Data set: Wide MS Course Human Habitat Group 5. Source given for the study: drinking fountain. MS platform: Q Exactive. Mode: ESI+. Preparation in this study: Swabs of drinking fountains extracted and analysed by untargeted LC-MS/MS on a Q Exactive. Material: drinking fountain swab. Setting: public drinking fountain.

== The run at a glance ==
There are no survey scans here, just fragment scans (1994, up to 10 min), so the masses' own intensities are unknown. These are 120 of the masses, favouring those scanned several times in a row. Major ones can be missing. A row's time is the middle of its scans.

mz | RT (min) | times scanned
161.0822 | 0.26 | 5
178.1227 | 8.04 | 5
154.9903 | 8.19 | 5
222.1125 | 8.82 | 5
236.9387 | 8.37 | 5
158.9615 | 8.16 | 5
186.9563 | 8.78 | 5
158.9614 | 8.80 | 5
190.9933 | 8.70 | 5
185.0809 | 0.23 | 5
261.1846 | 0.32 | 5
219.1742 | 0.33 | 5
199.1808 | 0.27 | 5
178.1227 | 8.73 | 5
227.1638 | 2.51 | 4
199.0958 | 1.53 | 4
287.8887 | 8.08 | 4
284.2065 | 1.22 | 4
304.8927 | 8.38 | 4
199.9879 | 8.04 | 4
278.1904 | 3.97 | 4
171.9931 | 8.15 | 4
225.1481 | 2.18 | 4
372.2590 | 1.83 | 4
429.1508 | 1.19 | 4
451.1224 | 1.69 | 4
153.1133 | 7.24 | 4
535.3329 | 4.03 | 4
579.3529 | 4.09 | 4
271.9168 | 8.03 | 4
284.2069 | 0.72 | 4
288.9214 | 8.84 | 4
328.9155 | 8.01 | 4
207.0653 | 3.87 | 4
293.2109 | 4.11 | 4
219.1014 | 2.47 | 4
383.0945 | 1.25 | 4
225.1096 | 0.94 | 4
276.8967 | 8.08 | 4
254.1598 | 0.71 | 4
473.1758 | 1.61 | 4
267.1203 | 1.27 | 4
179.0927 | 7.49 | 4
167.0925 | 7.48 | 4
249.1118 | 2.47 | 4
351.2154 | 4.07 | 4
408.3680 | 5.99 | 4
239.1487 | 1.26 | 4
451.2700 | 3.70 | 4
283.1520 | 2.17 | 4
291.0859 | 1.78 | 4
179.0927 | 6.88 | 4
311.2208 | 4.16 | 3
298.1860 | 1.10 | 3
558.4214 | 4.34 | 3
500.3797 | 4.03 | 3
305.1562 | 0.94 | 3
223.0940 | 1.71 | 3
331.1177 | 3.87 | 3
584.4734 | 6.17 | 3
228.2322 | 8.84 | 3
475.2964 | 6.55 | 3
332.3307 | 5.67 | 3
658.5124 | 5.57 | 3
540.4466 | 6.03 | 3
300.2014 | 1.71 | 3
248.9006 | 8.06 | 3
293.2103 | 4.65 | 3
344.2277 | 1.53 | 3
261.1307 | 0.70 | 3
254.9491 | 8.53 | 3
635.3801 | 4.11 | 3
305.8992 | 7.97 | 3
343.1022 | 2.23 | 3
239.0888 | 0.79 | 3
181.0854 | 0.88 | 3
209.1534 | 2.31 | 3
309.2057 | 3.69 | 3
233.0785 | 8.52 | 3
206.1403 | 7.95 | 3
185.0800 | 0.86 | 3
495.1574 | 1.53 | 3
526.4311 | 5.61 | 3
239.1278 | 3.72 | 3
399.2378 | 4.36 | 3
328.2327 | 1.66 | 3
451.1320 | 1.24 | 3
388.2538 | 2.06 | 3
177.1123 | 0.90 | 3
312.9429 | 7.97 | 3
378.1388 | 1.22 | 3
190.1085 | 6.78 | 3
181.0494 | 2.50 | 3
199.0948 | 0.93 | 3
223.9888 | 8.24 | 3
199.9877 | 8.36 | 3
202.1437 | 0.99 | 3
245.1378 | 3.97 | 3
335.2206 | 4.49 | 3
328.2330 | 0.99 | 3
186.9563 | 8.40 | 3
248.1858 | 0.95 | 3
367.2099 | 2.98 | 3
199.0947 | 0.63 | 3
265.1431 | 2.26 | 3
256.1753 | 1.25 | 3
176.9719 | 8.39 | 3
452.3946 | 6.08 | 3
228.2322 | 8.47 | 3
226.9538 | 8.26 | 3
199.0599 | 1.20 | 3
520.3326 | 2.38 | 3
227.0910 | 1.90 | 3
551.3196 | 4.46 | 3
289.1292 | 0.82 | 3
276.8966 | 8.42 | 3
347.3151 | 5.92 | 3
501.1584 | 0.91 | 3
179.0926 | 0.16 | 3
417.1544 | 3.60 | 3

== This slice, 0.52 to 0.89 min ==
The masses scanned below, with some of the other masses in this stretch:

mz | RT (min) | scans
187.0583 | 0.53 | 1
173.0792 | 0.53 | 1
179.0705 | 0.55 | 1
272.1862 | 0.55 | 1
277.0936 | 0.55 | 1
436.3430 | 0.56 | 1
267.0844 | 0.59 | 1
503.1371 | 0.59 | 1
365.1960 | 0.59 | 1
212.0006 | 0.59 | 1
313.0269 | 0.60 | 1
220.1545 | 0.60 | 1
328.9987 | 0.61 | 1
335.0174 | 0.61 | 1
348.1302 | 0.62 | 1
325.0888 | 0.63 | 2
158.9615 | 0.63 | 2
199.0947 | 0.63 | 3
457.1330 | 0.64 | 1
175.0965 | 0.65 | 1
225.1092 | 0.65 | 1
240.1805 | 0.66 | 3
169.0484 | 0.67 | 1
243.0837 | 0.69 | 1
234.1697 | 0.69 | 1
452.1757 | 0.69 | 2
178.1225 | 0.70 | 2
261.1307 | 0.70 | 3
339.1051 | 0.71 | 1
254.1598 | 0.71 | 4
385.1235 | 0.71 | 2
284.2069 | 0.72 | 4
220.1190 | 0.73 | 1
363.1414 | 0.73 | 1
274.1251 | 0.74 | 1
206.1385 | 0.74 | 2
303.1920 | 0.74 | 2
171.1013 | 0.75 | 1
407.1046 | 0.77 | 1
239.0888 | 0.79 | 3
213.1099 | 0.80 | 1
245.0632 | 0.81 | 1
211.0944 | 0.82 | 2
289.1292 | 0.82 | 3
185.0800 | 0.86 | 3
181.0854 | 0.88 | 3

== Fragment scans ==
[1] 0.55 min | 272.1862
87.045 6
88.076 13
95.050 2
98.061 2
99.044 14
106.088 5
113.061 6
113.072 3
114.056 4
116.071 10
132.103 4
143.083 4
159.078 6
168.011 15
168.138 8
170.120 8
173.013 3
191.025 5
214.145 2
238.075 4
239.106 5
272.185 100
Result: By mass alone: 116.071 C5H10NO2+, 99.044 C5H7O2+, 88.076 C4H10NO+. No formula scored well. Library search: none.

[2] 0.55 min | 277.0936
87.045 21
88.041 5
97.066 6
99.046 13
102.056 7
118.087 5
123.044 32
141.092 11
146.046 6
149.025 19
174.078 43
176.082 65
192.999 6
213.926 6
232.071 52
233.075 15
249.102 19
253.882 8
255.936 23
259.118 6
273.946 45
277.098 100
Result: By mass alone: 146.046 C6H4N5+, 123.044 C7H7O2+, 87.045 C4H7O2+. No formula scored well. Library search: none.

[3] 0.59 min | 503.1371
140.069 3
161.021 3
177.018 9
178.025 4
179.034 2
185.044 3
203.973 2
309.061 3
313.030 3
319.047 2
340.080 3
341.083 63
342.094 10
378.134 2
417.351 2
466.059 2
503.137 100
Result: Likely formula C19H28O14 ([M+Na]+, ion C19H28NaO14+). Class: Organooxygen compounds.
Candidates for C19H28O14 [M+Na]+, with the chance of each: COc1cc(O)cc(OC2OC(CO)C(O)C(O)C2O)c1OC1OC(CO)C(O)C(O)C1O (in silico), p=11%; COc1c(OC2OC(CO)C(O)C(O)C2O)ccc(OC2OC(CO)C(O)C(O)C2O)c1O (in silico), p=4%; COc1cc(OC2OC(CO)C(O)C(O)C2O)cc(O)c1OC1OC(CO)C(O)C(O)C1O (in silico), p=4%; none of these, p=81%
Peaks: 161.021 = C7H6NaO3+; 177.018 = C9H5O4+; 185.044 = C8H9O5+; 341.083 = C13H18NaO9+ (loss of C6H10O5); 503.137 = precursor

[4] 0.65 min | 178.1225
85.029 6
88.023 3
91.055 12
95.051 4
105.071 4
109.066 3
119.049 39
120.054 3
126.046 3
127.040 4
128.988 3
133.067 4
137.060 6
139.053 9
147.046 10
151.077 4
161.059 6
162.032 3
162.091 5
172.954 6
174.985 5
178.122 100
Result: Likely formula C11H15NO ([M+H]+, ion C11H16NO+).
Peaks: 91.055 = C7H7+ (loss of C4H9NO); 119.049 = C8H7O+ (loss of C3H9N); 162.091 = C10H12NO+ (loss of CH4); 178.122 = precursor

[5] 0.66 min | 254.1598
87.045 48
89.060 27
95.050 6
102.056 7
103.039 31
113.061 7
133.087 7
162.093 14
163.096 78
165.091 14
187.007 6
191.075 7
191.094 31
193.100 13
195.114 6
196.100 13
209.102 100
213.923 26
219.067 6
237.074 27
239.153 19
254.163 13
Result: Likely formula C10H20O6 ([M+NH4]+, ion C10H24NO6+).
Peaks: 87.045 = C4H7O2+; 89.060 = C4H9O2+ (loss of C6H15NO4); 103.039 = C4H7O3+; 163.096 = C7H15O4+ (loss of C3H9NO2); 165.091 = C10H13O2+; 209.102 = C8H17O6+ (loss of C2H7N); 254.163 = precursor

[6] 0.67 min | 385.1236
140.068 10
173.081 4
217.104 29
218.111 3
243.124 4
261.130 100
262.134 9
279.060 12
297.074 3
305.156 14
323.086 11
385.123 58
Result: Tentatively hexaethylene glycol monophosphate, O=P(O)(O)OCCOCCOCCOCCOCCOCCO (C12H27O10P, [M+Na]+). Class: Organic phosphoric acids and derivatives.
Candidates for C12H27O10P [M+Na]+, with the chance of each: hexaethylene glycol monophosphate, O=P(O)(O)OCCOCCOCCOCCOCCOCCO, p=63%; none of these, p=37%
Peaks: 217.104 = C8H18NaO5+ (loss of C4H9O5P); 261.130 = C10H22NaO6+ (loss of C2H5O4P); 279.060 = C8H17NaO7P+ (loss of C4H10O3); 323.086 = C10H21NaO8P+ (loss of C2H6O2); 385.123 = precursor

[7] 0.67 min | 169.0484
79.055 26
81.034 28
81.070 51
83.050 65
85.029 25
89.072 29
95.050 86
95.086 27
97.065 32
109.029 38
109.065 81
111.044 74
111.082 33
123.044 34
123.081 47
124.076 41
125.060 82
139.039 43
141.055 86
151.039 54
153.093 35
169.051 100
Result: Neutral losses: H2O to 151.039, CO to 141.055, CH2O to 139.039, CO2 to 125.060. By mass alone: 141.055 C7H9O3+, 139.039 C7H7O3+, 125.060 C7H9O2+, 123.044 C7H7O2+, 111.044 C6H7O2+, 109.065 C7H9O+, 109.029 C6H5O2+, 97.065 C6H9O+, 95.050 C6H7O+, 85.029 C4H5O2+, 83.050 C5H7O+, 81.070 C6H9+, 81.034 C5H5O+, 79.055 C6H7+. No formula scored well. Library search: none.

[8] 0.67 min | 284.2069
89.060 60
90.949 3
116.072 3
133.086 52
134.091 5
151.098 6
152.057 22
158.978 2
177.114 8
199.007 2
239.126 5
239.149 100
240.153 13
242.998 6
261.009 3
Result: Likely formula C12H26O6 ([M+NH4]+, ion C12H30NO6+). Class: Organooxygen compounds. This scan alone may not settle the call.
Candidates for C12H26O6 [M+NH4]+, with the chance of each: 3,6,9,12,15-Pentaoxaheptadecan-1-ol, CCOCCOCCOCCOCCOCCO, p=44%; none of these, p=56%
Peaks: 89.060 = C4H9O2+; 239.149 = C10H23O6+ (loss of C2H7N)

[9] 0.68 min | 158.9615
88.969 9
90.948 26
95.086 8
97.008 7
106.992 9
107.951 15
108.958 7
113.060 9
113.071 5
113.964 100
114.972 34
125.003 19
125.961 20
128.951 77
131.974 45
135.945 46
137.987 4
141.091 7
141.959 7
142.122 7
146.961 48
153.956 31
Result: Likely salt cluster ion.

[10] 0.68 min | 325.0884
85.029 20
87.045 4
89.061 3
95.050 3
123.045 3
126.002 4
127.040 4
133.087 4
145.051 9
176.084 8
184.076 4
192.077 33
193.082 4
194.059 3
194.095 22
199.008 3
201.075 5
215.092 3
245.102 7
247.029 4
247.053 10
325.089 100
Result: Tentative composition C13H18NaO8+. This scan alone may not settle the call.
Peaks: 85.029 = C4H5O2+; 87.045 = C4H7O2+; 176.084 = C11H12O2+•; 201.075 = C9H13O5+ (loss of C4H5NaO3); 215.092 = C10H15O5+ (loss of C3H3NaO3); 245.102 = C11H17O6+ (loss of C2HNaO2); 325.089 = precursor

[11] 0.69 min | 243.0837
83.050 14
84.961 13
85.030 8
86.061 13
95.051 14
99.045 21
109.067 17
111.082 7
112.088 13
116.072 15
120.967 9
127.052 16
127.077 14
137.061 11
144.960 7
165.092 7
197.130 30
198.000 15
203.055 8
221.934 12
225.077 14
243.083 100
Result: Ion formula C9H16NaO6+; adduct and structure open. Another ion of the same compound would help confirm this.

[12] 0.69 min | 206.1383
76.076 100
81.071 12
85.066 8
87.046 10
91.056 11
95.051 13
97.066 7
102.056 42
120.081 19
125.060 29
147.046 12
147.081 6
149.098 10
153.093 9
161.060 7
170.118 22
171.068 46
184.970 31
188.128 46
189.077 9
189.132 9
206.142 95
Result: Neutral losses: H2O to 188.128, 2 H2O to 170.118. By mass alone: 76.076 C3H10NO+. No formula scored well. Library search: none.

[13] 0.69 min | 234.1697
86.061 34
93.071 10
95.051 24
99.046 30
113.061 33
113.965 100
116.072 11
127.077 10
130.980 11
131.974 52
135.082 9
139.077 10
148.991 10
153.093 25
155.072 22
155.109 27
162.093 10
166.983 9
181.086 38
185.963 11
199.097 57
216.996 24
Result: Tentative composition C11H24NO4+. This scan alone may not settle the call. Much of the strong signal is not assigned to this ion.

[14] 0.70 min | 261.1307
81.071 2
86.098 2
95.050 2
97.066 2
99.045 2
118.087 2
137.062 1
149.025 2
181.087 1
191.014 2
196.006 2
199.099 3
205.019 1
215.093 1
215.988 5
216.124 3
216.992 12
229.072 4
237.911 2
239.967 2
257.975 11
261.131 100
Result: No formula scored well. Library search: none.

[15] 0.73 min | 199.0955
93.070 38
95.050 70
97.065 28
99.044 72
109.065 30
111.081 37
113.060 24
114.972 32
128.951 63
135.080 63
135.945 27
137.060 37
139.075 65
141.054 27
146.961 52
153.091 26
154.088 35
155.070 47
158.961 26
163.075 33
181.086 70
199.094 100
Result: Neutral losses: H2O to 181.086, 2 H2O to 163.075, C2H4O2 to 139.075, CH2O2 + H2O to 135.080. By mass alone: 155.070 C8H11O3+, 141.054 C7H9O3+, 135.080 C9H11O+, 113.060 C6H9O2+, 111.081 C7H11O+, 109.065 C7H9O+, 99.044 C5H7O2+, 97.065 C6H9O+, 95.050 C6H7O+, 93.070 C7H9+. No formula scored well. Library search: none.

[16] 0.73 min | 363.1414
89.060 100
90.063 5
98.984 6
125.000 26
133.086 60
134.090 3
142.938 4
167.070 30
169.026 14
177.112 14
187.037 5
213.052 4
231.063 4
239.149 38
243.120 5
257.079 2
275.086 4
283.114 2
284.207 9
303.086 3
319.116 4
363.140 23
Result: Elutes with scan 6, and the two masses fit one molecule, C12H27O10P, as [M+Na]+ there and [M+H]+ here. Tentatively hexaethylene glycol monophosphate, O=P(O)(O)OCCOCCOCCOCCOCCOCCO or a related isomer (C12H27O10P, [M+H]+).
Candidates for C12H27O10P [M+H]+, with the chance of each: hexaethylene glycol monophosphate, O=P(O)(O)OCCOCCOCCOCCOCCOCCO, p=15%; bis[2-[2-(2-hydroxyethoxy)ethoxy]ethyl] hydrogen phosphate, O=P(O)(OCCOCCOCCO)OCCOCCOCCO, p=14%; none of these, p=71%
Peaks: 89.060 = C4H9O2+; 98.984 = H4O4P+; 125.000 = C2H6O4P+; 167.070 = C9H11O3+; 169.026 = C4H10O5P+ (loss of C8H18O5); 177.112 = C8H17O4+ (loss of C4H11O6P); 187.037 = C4H12O6P+ (loss of C8H16O4); 239.149 = C10H23O6+ (loss of C2H5O4P); 319.116 = C10H24O9P+ (loss of C2H4O); 363.140 = precursor

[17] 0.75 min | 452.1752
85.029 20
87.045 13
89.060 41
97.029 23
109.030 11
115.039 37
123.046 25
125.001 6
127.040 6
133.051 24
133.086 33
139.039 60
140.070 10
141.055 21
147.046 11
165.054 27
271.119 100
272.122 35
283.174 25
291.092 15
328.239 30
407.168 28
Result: Tentatively COc1cc(OC2OC(COC3OCC(O)(CO)C3O)C(O)C(O)C2O)ccc1O or a related isomer (C18H26O12, [M+NH4]+).
Peaks: 85.029 = C4H5O2+; 89.060 = C4H9O2+; 97.029 = C5H5O2+; 115.039 = C5H7O3+; 127.040 = C6H7O3+; 139.039 = C7H7O3+; 141.055 = C7H9O3+; 165.054 = C9H9O3+; 271.119 = C13H19O6+ (loss of C5H11NO6); 291.092 = C8H19O11+ (loss of C10H11NO)

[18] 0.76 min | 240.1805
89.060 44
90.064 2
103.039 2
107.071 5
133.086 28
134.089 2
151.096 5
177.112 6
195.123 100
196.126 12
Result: [M+NH4]+ of C10H22O5, probably 3,6,9,12-Tetraoxatetradecan-1-ol, CCOCCOCCOCCOCCO. Class: Organooxygen compounds.
Candidates for C10H22O5 [M+NH4]+, with the chance of each: 3,6,9,12-Tetraoxatetradecan-1-ol, CCOCCOCCOCCOCCO, p=73%; none of these, p=27%
Peaks: 89.060 = C4H9O2+; 107.071 = C4H11O3+ (piece *OCCOCCO); 151.096 = C6H15O4+ (piece *OCCOCCOCCO); 177.112 = C8H17O4+; 195.123 = C8H19O5+ (loss of C2H7N)

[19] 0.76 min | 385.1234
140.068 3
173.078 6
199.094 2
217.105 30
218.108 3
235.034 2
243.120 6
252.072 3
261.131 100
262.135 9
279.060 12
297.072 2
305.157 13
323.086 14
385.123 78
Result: Tentatively hexaethylene glycol monophosphate, O=P(O)(O)OCCOCCOCCOCCOCCOCCO (C12H27O10P, [M+Na]+). Class: Organic phosphoric acids and derivatives.
Candidates for C12H27O10P [M+Na]+, with the chance of each: hexaethylene glycol monophosphate, O=P(O)(O)OCCOCCOCCOCCOCCOCCO, p=64%; none of these, p=36%
Peaks: 173.078 = C6H14NaO4+; 217.105 = C8H18NaO5+ (loss of C4H9O5P); 243.120 = C10H20NaO5+ (loss of C2H7O5P); 261.131 = C10H22NaO6+ (loss of C2H5O4P); 279.060 = C8H17NaO7P+ (loss of C4H10O3); 305.157 = C12H26NaO7+ (loss of HPO3); 323.086 = C10H21NaO8P+ (loss of C2H6O2); 385.123 = precursor

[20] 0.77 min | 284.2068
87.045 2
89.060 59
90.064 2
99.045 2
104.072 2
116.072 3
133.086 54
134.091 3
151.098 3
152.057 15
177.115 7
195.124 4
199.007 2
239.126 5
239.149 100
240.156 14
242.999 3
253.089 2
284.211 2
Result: Likely formula C12H26O6 ([M+NH4]+, ion C12H30NO6+). This scan alone may not settle the call.
Candidates for C12H26O6 [M+NH4]+, with the chance of each: 3,6,9,12,15-Pentaoxaheptadecan-1-ol, CCOCCOCCOCCOCCOCCO, p=25%; none of these, p=75%
Peaks: 89.060 = C4H9O2+; 195.124 = C8H19O5+ (loss of C4H11NO); 239.149 = C10H23O6+ (loss of C2H7N)

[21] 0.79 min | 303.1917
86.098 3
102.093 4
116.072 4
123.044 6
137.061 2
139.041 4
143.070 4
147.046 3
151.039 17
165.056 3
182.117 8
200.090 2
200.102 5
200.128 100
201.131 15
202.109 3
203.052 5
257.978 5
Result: By mass alone: 123.044 C7H7O2+. Candidate ion formulas, none certain: C14H27N2O5+ 0.17. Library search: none.

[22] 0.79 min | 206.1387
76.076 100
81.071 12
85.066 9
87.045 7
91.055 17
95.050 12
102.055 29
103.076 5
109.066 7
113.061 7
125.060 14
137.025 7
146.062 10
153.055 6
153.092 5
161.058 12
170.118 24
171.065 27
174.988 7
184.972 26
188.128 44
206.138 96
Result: Tentatively Dexpanthenol, CC(C)(CO)C(O)C(=O)NCCCO or a related isomer (C9H19NO4, [M+H]+). This scan alone may not settle the call.
Candidates for C9H19NO4 [M+H]+, with the chance of each: Dexpanthenol, CC(C)(CO)C(O)C(=O)NCCCO, p=23%; none of these, p=77%
Peaks: 76.076 = C3H10NO+ (loss of C6H10O3); 87.045 = C4H7O2+ (loss of C5H13NO2); 91.055 = C7H7+; 102.055 = C4H8NO2+ (loss of C5H12O2); 103.076 = C5H11O2+ (loss of C4H9NO2); 125.060 = C7H9O2+; 153.092 = C9H13O2+ (loss of 2 H2O + NH3); 170.118 = C9H16NO2+ (loss of 2 H2O); 188.128 = C9H18NO3+ (loss of H2O); 206.138 = precursor

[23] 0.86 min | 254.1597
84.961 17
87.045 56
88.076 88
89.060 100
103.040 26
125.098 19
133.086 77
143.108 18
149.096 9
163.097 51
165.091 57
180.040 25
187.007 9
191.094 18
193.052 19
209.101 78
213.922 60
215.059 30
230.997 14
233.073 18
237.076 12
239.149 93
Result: Ion formula C10H24NO6+; adduct and structure open.
Peaks: 87.045 = C4H7O2+; 89.060 = C4H9O2+ (loss of C6H15NO4); 163.097 = C7H15O4+ (loss of C3H9NO2); 165.091 = C10H13O2+; 209.101 = C8H17O6+ (loss of C2H7N)

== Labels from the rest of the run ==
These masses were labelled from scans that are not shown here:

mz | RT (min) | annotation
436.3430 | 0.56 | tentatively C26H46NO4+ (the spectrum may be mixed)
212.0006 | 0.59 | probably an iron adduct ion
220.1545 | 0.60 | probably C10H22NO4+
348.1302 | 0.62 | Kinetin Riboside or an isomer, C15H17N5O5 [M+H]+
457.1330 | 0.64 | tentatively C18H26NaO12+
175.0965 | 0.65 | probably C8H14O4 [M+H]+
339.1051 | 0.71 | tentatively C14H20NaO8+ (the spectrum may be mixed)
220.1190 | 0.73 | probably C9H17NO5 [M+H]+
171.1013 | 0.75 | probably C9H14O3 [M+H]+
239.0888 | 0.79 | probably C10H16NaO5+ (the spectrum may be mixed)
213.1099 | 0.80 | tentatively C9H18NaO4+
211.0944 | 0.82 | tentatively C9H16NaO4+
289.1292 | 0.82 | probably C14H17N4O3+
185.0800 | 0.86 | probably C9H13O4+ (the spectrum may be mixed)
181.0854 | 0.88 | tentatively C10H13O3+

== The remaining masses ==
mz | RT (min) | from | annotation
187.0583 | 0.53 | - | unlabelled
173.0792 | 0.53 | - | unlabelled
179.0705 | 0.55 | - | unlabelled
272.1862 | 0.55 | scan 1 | unlabelled
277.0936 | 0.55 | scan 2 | unlabelled
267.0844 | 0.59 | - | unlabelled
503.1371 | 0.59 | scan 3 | probably C19H28O14 [M+Na]+
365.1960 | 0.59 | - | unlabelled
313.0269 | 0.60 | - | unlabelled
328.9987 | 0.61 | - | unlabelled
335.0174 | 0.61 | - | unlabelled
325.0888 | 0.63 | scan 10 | tentatively C13H18NaO8+
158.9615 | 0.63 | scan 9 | probably a salt cluster ion
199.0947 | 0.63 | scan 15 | unlabelled
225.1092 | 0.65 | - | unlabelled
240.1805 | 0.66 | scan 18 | likely 3,6,9,12-Tetraoxatetradecan-1-ol, C10H22O5 [M+NH4]+, usually a lab contaminant
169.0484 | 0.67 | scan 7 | unlabelled
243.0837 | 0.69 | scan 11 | probably C9H16NaO6+
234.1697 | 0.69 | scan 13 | tentatively C11H24NO4+ (the spectrum may be mixed)
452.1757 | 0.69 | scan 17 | tentatively COc1cc(OC2OC(COC3OCC(O)(CO)C3O)C(O)C(O)C2O)ccc1O or an isomer, C18H26O12 [M+NH4]+
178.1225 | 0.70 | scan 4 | probably C11H15NO [M+H]+
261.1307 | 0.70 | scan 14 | unlabelled
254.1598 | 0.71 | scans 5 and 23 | probably C10H20O6 [M+NH4]+
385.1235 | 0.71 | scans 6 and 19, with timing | probably [M+Na]+ of the molecule that gives 363.1414 (tentatively hexaethylene glycol monophosphate or an isomer), usually a lab contaminant
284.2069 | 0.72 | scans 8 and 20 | probably C12H26O6 [M+NH4]+, in a PEG-type series, so probably a contaminant
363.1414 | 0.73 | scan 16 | tentatively hexaethylene glycol monophosphate or an isomer, C12H27O10P [M+H]+, usually a lab contaminant
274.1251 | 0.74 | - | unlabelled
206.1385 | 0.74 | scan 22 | tentatively Dexpanthenol or an isomer, C9H19NO4 [M+H]+
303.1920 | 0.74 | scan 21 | unlabelled
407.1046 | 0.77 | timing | probably [M+2Na-H]+ of the molecule that gives 363.1414 (tentatively hexaethylene glycol monophosphate or an isomer), usually a lab contaminant
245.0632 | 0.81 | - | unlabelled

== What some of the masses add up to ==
- At 0.73 min, 3 masses probably come from one molecule, tentatively hexaethylene glycol monophosphate or an isomer (C12H27O10P), usually a lab contaminant: 363.1414 [M+H]+, 385.1235 [M+Na]+ and 407.1046 [M+2Na-H]+.